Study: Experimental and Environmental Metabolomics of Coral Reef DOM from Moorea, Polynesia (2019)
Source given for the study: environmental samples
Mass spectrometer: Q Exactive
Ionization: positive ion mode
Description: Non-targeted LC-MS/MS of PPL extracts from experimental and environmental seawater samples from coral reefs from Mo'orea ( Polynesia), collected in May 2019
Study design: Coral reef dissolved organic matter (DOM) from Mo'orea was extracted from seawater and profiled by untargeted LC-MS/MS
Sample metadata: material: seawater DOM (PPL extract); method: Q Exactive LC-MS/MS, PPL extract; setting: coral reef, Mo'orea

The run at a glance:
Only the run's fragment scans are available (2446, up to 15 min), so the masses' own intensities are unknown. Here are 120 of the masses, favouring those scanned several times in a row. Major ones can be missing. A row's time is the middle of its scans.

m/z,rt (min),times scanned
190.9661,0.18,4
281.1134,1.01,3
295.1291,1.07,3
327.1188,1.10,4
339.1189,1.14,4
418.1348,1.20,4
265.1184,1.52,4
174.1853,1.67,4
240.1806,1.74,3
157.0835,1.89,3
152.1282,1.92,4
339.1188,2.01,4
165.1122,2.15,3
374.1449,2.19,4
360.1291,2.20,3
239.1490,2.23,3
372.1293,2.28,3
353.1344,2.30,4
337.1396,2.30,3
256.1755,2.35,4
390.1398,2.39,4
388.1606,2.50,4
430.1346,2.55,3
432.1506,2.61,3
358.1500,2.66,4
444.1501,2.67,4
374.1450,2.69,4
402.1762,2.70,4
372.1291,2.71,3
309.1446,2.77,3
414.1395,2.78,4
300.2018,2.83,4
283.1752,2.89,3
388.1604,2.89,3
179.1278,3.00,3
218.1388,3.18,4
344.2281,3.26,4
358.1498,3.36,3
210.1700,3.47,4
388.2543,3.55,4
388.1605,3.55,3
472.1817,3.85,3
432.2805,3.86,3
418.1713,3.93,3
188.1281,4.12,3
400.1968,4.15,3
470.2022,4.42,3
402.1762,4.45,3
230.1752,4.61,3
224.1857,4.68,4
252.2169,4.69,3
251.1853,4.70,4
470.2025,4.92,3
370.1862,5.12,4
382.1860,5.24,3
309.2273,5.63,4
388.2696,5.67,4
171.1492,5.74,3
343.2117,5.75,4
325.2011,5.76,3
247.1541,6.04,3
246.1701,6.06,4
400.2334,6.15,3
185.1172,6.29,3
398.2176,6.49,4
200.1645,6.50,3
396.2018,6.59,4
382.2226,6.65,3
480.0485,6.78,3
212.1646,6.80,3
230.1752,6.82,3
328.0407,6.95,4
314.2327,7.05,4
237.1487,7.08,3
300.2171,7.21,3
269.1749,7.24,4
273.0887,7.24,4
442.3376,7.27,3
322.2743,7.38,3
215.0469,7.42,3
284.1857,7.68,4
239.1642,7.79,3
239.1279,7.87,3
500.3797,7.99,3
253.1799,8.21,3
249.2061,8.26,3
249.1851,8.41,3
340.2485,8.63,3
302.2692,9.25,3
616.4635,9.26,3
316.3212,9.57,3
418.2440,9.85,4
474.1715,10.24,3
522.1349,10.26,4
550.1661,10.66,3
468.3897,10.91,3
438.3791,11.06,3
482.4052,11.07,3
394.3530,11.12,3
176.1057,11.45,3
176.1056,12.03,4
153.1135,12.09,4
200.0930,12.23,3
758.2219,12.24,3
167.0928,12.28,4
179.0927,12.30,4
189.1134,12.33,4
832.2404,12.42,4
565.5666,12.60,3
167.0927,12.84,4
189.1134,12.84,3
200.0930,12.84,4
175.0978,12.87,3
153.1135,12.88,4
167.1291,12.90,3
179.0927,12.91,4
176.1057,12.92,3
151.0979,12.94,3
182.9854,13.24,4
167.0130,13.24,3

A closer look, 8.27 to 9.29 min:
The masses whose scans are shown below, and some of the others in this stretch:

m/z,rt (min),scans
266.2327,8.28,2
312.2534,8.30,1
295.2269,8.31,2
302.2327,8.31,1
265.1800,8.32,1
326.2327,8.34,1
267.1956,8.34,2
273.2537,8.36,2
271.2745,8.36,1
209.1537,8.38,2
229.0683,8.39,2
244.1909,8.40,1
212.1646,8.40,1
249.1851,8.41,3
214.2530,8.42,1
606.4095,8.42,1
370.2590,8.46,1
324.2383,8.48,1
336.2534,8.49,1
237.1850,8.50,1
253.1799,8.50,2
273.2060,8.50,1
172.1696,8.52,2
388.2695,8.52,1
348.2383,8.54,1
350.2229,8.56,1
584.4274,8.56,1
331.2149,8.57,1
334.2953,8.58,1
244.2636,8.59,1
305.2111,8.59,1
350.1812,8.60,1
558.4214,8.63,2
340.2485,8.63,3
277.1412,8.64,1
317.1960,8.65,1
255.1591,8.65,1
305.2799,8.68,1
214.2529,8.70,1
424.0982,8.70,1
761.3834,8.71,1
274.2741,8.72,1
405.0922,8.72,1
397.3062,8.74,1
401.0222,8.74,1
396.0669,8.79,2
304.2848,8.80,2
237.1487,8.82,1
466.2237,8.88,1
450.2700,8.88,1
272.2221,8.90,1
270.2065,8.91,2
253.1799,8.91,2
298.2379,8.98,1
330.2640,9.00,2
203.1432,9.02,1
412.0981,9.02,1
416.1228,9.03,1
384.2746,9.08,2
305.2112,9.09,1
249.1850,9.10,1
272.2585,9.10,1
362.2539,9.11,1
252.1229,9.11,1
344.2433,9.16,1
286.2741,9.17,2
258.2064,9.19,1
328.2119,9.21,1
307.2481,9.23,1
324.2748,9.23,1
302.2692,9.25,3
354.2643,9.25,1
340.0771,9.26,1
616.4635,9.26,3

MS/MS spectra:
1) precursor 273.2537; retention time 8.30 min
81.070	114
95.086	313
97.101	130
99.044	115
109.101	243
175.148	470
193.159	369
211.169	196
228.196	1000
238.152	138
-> Precursor loses C2H7N to 228.196. Fragments with one fitting formula: 109.101 C8H13+, 97.101 C7H13+, 95.086 C7H11+, 81.070 C6H9+. Candidate ion formulas, none certain: C15H33N2O2+, score 0.11.

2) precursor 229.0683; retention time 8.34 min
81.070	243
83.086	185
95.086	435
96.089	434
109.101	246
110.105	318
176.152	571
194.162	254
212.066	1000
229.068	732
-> Ion formula probably C14H13OS+.

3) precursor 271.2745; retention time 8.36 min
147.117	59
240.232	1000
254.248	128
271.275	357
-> Ion C16H35N2O+, likely [M+H]+ of C16H34N2O; structure open.
Annotated peaks: 147.117 = C11H15+; 240.232 = C15H30NO+ loss of CH5N; 254.248 = C16H32NO+ loss of NH3; 271.275 = precursor
Ranked candidates for C16H34N2O [M+H]+: 0.10 N-[3-(methylamino)propyl]dodecanamide, CCCCCCCCCCCC(=O)NCCCNC; 0.04 N-(3-aminopropyl)-N-methyldodecanamide, CCCCCCCCCCCC(=O)N(C)CCCN; 0.86 none of these

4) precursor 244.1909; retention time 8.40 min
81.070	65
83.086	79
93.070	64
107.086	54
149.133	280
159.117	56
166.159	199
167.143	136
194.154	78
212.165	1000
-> Ion C13H26NO3+, likely [M+H]+ of C13H25NO3; structure open.
Annotated peaks: 81.070 = C6H9+; 83.086 = C6H11+; 93.070 = C7H9+; 107.086 = C8H11+; 149.133 = C11H17+; 159.117 = C12H15+; 166.159 = C11H20N+ loss of C2H6O3; 167.143 = C11H19O+ loss of C2H7NO2; 194.154 = C12H20NO+; 212.165 = C12H22NO2+ loss of CH4O

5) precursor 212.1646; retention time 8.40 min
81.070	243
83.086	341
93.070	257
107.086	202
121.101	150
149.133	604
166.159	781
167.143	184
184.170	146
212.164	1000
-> Ion formula C12H22NO2+; adduct and structure open.
Annotated peaks: 81.070 = C6H9+; 83.086 = C6H11+; 93.070 = C7H9+; 107.086 = C8H11+; 121.101 = C9H13+ loss of C3H9NO2; 149.133 = C11H17+ loss of CH5NO2; 166.159 = C11H20N+ loss of CH2O2; 167.143 = C11H19O+ loss of CH3NO; 184.170 = C11H22NO+ loss of CO; 212.164 = precursor

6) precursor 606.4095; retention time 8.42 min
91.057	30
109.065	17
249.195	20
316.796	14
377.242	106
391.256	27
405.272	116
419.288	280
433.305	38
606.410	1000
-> Ion formula probably C31H57N3NaO7+. A better scan would help confirm this.
Annotated peaks: 109.065 = C7H9O+; 377.242 = C19H34N2NaO4+; 391.256 = C20H36N2NaO4+; 405.272 = C21H38N2NaO4+; 419.288 = C22H40N2NaO4+; 433.305 = C23H42N2NaO4+; 606.410 = precursor

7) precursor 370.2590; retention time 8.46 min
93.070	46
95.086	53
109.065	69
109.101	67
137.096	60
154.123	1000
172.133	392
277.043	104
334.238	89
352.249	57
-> Ion C20H36NO5+, likely [M+H]+ of C20H35NO5; structure open.
Annotated peaks: 93.070 = C7H9+; 95.086 = C7H11+; 109.065 = C7H9O+; 109.101 = C8H13+; 137.096 = C9H13O+; 154.123 = C9H16NO+; 172.133 = C9H18NO2+; 334.238 = C20H32NO3+ loss of 2 H2O; 352.249 = C20H34NO4+ loss of H2O

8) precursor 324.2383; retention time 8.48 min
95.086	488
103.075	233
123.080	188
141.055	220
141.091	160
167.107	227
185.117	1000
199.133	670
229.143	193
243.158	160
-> Ion C15H34NO6+, likely [M+NH4]+ of C15H30O6; structure open.
Annotated peaks: 95.086 = C7H11+; 103.075 = C5H11O2+; 123.080 = C8H11O+; 141.055 = C7H9O3+; 141.091 = C8H13O2+; 167.107 = C10H15O2+; 229.143 = C12H21O4+

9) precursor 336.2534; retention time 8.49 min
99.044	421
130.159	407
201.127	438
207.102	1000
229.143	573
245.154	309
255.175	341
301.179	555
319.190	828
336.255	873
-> Ion formula probably C20H34NO3+. This ion alone may not settle the call.
Annotated peaks: 99.044 = C5H7O2+; 130.159 = C8H20N+; 207.102 = C12H15O3+; 255.175 = C18H23O+; 336.255 = precursor

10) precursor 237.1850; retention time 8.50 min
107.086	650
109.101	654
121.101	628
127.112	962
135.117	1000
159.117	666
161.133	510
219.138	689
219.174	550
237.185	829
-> Ion C15H25O2+, likely [M+H]+ of C15H24O2; structure open.
Annotated peaks: 107.086 = C8H11+; 109.101 = C8H13+; 121.101 = C9H13+; 127.112 = C8H15O+; 135.117 = C10H15+; 159.117 = C12H15+; 161.133 = C12H17+ loss of C3H8O2; 219.174 = C15H23O+ loss of H2O; 237.185 = precursor

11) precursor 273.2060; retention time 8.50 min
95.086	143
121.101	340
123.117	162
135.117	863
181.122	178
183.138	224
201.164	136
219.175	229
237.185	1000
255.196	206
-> Ion C15H29O4+, likely [M+H]+ of C15H28O4; structure open.
Annotated peaks: 95.086 = C7H11+; 121.101 = C9H13+; 123.117 = C9H15+; 135.117 = C10H15+; 183.138 = C11H19O2+ loss of C4H10O2; 201.164 = C15H21+; 219.175 = C15H23O+ loss of 3 H2O; 237.185 = C15H25O2+ loss of 2 H2O; 255.196 = C15H27O3+ loss of H2O

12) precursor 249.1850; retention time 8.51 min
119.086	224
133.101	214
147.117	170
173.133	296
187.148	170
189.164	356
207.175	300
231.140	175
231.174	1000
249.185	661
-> Ion formula C16H25O2+; adduct and structure open. Likely class: Prenol lipids.
Annotated peaks: 119.086 = C9H11+; 133.101 = C10H13+; 147.117 = C11H15+; 173.133 = C13H17+ loss of C3H8O2; 187.148 = C14H19+ loss of C2H6O2; 189.164 = C14H21+ loss of C2H4O2; 207.175 = C14H23O+ loss of C2H2O; 231.174 = C16H23O+ loss of H2O; 249.185 = precursor

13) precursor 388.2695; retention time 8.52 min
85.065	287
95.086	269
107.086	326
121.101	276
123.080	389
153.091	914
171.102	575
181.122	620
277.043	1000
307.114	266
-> Ion C20H38NO6+, likely [M+NH4]+ of C20H34O6; structure open.
Annotated peaks: 85.065 = C5H9O+; 95.086 = C7H11+; 107.086 = C8H11+; 121.101 = C9H13+; 123.080 = C8H11O+; 153.091 = C9H13O2+; 171.102 = C9H15O3+; 181.122 = C11H17O2+

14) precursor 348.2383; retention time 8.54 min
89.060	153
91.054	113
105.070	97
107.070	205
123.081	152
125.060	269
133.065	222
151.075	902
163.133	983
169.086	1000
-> Ion C17H34NO6+, likely [M+NH4]+ of C17H30O6; structure open.
Annotated peaks: 89.060 = C4H9O2+; 91.054 = C7H7+; 105.070 = C8H9+; 107.070 = C4H11O3+; 123.081 = C8H11O+; 125.060 = C7H9O2+; 133.065 = C9H9O+; 151.075 = C9H11O2+; 163.133 = C8H19O3+; 169.086 = C9H13O3+

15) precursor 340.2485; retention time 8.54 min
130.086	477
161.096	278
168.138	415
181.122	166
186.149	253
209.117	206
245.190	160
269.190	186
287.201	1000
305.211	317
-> Ion formula C19H34NO4+; adduct and structure open.
Annotated peaks: 161.096 = C11H13O+; 168.138 = C10H18NO+; 181.122 = C11H17O2+; 186.149 = C10H20NO2+; 209.117 = C12H17O3+; 245.190 = C17H25O+; 269.190 = C19H25O+; 287.201 = C19H27O2+ loss of 2 H2O + NH3; 305.211 = C19H29O3+ loss of H2O + NH3

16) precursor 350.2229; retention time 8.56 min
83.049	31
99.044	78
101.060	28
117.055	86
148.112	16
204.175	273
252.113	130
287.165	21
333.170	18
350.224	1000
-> Fragments with one fitting formula: 148.112 C10H14N+, 117.055 C5H9O3+, 101.060 C5H9O2+, 99.044 C5H7O2+, 83.049 C5H7O+.

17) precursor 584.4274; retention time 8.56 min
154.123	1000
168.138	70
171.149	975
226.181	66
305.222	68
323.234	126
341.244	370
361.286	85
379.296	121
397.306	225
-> Ion formula probably C31H58N3O7+.
Annotated peaks: 154.123 = C9H16NO+; 168.138 = C10H18NO+; 171.149 = C9H19N2O+; 226.181 = C13H24NO2+; 305.222 = C18H29N2O2+; 323.234 = C18H31N2O3+; 341.244 = C18H33N2O4+; 361.286 = C22H37N2O2+; 379.296 = C22H39N2O3+; 397.306 = C22H41N2O4+

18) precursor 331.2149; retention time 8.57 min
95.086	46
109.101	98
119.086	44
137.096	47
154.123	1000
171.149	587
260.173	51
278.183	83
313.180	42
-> Fragments with one fitting formula: 171.149 C9H19N2O+, 154.123 C9H16NO+, 109.101 C8H13+. Candidate ion formulas, none certain: C17H32ClN2O2+, score 0.09.

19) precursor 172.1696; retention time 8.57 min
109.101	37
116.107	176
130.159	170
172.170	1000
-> Ion C10H22NO+, likely [M+H]+ of C10H21NO; structure open. Likely class: Carboxylic acids and derivatives.
Annotated peaks: 109.101 = C8H13+; 116.107 = C6H14NO+ loss of C4H8; 130.159 = C8H20N+ loss of C2H2O; 172.170 = precursor
Ranked candidates for C10H21NO [M+H]+: 0.17 N,N-Dibutylacetamide, CCCCN(CCCC)C(C)=O; 0.83 none of these

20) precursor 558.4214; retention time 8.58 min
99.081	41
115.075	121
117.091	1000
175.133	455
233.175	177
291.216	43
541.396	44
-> [M+NH4]+ of C27H56O10; best candidate, uncertain: PPG (9), CC(O)COC(C)COC(C)COC(C)COC(C)COC(C)COC(C)COC(C)COC(C)CO. Likely class: Organooxygen compounds.
Annotated peaks: 99.081 = C6H11O+; 115.075 = C6H11O2+; 117.091 = C6H13O2+; 175.133 = C9H19O3+; 233.175 = C12H25O4+; 291.216 = C15H31O5+; 541.396 = C27H57O10+ loss of NH3
Ranked candidates for C27H56O10 [M+NH4]+: 0.67 PPG (9), CC(O)COC(C)COC(C)COC(C)COC(C)COC(C)COC(C)COC(C)COC(C)CO; 0.33 none of these

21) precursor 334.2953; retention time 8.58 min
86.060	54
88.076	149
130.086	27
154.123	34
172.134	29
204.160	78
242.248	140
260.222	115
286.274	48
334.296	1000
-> Ion formula C18H40NO4+; adduct and structure open.
Annotated peaks: 86.060 = C4H8NO+; 88.076 = C4H10NO+; 130.086 = C6H12NO2+; 154.123 = C9H16NO+; 172.134 = C9H18NO2+; 204.160 = C10H22NO3+; 242.248 = C15H32NO+ loss of C3H8O3; 260.222 = C14H30NO3+ loss of C4H10O; 286.274 = C17H36NO2+ loss of CH4O2; 334.296 = precursor

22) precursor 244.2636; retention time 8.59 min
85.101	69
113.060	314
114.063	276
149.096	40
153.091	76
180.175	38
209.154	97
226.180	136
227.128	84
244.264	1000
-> Ion formula probably C15H34NO+. This ion alone may not settle the call.

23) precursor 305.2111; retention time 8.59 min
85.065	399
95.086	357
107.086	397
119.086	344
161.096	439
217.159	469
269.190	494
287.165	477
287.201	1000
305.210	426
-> Ion C19H29O3+, likely [M+H]+ of C19H28O3; structure open.
Annotated peaks: 85.065 = C5H9O+; 95.086 = C7H11+; 107.086 = C8H11+; 119.086 = C9H11+; 161.096 = C11H13O+; 217.159 = C15H21O+ loss of C4H8O2; 269.190 = C19H25O+ loss of 2 H2O; 287.201 = C19H27O2+ loss of H2O; 305.210 = precursor

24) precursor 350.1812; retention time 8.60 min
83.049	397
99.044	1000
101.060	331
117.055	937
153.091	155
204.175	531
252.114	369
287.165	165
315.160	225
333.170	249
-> Ion formula probably C15H28NO8+.
Annotated peaks: 83.049 = C5H7O+; 99.044 = C5H7O2+; 101.060 = C5H9O2+; 117.055 = C5H9O3+; 153.091 = C9H13O2+; 204.175 = C14H22N+

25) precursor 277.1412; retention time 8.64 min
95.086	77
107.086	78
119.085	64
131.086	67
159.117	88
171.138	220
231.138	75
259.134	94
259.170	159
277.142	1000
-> Ion C14H22NaO4+, likely [M+Na]+ of C14H22O4; structure open. This ion alone may not settle the call.
Annotated peaks: 95.086 = C7H11+; 107.086 = C8H11+; 119.085 = C9H11+; 131.086 = C10H11+; 159.117 = C12H15+; 171.138 = C10H19O2+; 277.142 = precursor

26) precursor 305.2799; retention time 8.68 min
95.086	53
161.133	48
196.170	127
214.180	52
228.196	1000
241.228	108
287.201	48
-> Ion formula probably C16H37N2O3+. This ion alone may not settle the call.
Annotated peaks: 95.086 = C7H11+; 161.133 = C12H17+; 228.196 = C13H26NO2+; 241.228 = C14H29N2O+

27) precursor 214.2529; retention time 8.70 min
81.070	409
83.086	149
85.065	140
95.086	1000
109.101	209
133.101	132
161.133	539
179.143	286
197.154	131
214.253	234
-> Ion formula probably C14H32N+.

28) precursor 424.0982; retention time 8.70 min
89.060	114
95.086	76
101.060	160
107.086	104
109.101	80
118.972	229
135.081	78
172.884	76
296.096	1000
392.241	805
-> Fragments with one fitting formula: 135.081 C9H11O+, 109.101 C8H13+, 107.086 C8H11+, 101.060 C5H9O2+, 95.086 C7H11+, 89.060 C4H9O2+.

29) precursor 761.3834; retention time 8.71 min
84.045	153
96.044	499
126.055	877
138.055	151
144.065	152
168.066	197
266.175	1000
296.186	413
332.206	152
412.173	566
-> Fragments with one fitting formula: 168.066 C8H10NO3+, 144.065 C6H10NO3+, 138.055 C7H8NO2+, 126.055 C6H8NO2+, 96.044 C5H6NO+, 84.045 C4H6NO+. Possible markers: 84.045 (glutamate or glutamine fragment).

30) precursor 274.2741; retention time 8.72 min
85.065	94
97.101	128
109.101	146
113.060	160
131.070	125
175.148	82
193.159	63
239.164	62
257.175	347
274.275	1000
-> Ion formula C16H36NO2+; adduct and structure open.

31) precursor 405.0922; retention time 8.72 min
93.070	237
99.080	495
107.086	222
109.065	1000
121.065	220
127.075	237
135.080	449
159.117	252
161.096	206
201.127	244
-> Fragments with one fitting formula: 159.117 C12H15+, 135.080 C9H11O+, 127.075 C7H11O2+, 121.065 C8H9O+, 109.065 C7H9O+, 107.086 C8H11+, 99.080 C6H11O+, 93.070 C7H9+. Candidate ion formulas, none certain: C15H23ClNaO9+, score 0.10.

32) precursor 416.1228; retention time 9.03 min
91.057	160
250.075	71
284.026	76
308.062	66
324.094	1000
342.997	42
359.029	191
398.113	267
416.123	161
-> Formula C24H18FN3OS ([M+H]+), rings plus double bonds: 17. No structure assigned.
Annotated peaks: 324.094 = C21H11FN3+ loss of C3H8OS; 398.113 = C24H17FN3S+ loss of H2O; 416.123 = precursor

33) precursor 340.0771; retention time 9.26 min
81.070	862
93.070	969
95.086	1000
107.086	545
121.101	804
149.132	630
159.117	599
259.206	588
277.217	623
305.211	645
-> Fragments with one fitting formula: 121.101 C9H13+, 107.086 C8H11+, 95.086 C7H11+, 93.070 C7H9+, 81.070 C6H9+. Candidate ion formulas, none certain: C16H19ClNO3S+, score 0.24.

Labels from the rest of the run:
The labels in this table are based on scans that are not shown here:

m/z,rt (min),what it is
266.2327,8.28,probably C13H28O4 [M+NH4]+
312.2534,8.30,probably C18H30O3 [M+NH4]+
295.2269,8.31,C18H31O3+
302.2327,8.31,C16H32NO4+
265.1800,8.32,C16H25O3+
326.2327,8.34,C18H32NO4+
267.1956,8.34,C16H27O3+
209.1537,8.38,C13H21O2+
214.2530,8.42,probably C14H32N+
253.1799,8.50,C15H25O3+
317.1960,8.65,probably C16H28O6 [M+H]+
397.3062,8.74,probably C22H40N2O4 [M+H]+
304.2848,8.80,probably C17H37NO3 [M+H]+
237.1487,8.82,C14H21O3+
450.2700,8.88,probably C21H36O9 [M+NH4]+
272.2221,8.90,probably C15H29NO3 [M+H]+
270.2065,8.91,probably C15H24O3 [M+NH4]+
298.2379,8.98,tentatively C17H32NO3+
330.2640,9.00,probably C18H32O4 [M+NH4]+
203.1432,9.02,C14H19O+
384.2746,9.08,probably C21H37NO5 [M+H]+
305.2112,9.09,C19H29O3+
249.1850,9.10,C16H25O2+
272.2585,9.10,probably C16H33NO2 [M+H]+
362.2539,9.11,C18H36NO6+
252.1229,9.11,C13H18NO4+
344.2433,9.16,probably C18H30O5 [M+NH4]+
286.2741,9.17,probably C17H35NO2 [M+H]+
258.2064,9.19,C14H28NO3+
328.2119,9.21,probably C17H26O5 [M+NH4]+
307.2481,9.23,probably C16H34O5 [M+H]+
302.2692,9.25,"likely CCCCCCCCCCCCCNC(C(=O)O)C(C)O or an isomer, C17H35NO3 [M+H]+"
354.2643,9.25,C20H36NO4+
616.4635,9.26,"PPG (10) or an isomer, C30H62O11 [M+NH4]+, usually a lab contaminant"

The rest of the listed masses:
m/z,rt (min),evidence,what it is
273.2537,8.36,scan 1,unassigned
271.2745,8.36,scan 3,probably C16H34N2O [M+H]+
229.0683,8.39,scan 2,tentatively C14H13OS+
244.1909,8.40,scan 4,probably C13H25NO3 [M+H]+
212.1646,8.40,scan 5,C12H22NO2+
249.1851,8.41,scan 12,C16H25O2+
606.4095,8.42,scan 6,tentatively C31H57N3NaO7+
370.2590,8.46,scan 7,probably C20H35NO5 [M+H]+
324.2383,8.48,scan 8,probably C15H30O6 [M+NH4]+
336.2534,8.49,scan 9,tentatively C20H34NO3+
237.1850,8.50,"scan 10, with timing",probably [M+H-2H2O]+ of the molecule that gives 273.2060 (C15H28O4)
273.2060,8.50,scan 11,probably C15H28O4 [M+H]+
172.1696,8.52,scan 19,probably C10H21NO [M+H]+
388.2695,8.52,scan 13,probably C20H34O6 [M+NH4]+
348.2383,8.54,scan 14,probably C17H30O6 [M+NH4]+
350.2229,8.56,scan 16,unassigned
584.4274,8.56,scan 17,tentatively C31H58N3O7+
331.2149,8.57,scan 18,unassigned
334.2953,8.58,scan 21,C18H40NO4+
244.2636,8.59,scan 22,tentatively C15H34NO+
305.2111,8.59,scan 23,probably C19H28O3 [M+H]+
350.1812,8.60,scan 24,tentatively C15H28NO8+
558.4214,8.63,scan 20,"tentatively PPG (9), C27H56O10 [M+NH4]+, usually a lab contaminant"
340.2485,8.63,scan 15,C19H34NO4+
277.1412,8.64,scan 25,probably C14H22O4 [M+Na]+
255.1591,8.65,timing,probably [M+H]+ of the molecule that gives 277.1412 (C14H22O4)
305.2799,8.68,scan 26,tentatively C16H37N2O3+
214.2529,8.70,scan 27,tentatively C14H32N+
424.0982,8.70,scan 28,unassigned
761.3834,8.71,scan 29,unassigned
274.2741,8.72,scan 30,probably C16H36NO2+
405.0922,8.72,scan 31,unassigned
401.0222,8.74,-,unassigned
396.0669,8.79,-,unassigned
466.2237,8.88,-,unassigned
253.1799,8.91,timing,probably [M+H]+ of the molecule that gives 270.2065 (C15H24O3)
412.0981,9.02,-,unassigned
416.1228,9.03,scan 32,probably C24H18FN3OS [M+H]+
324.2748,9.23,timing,probably [M+NH4]+ of the molecule that gives 307.2481 (C16H34O5)
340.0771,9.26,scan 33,unassigned

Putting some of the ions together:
- At 8.50 min, 2 masses probably come from one molecule, C15H28O4: 273.2060 [M+H]+ and 237.1850 [M+H-2H2O]+.
- At 8.64 min, 2 masses probably come from one molecule, C14H22O4: 277.1412 [M+Na]+ and 255.1591 [M+H]+.
- At 8.91 min, 2 masses probably come from one molecule, C15H24O3: 270.2065 [M+NH4]+ and 253.1799 [M+H]+.
- At 9.23 min, 2 masses probably come from one molecule, C16H34O5: 307.2481 [M+H]+ and 324.2748 [M+NH4]+.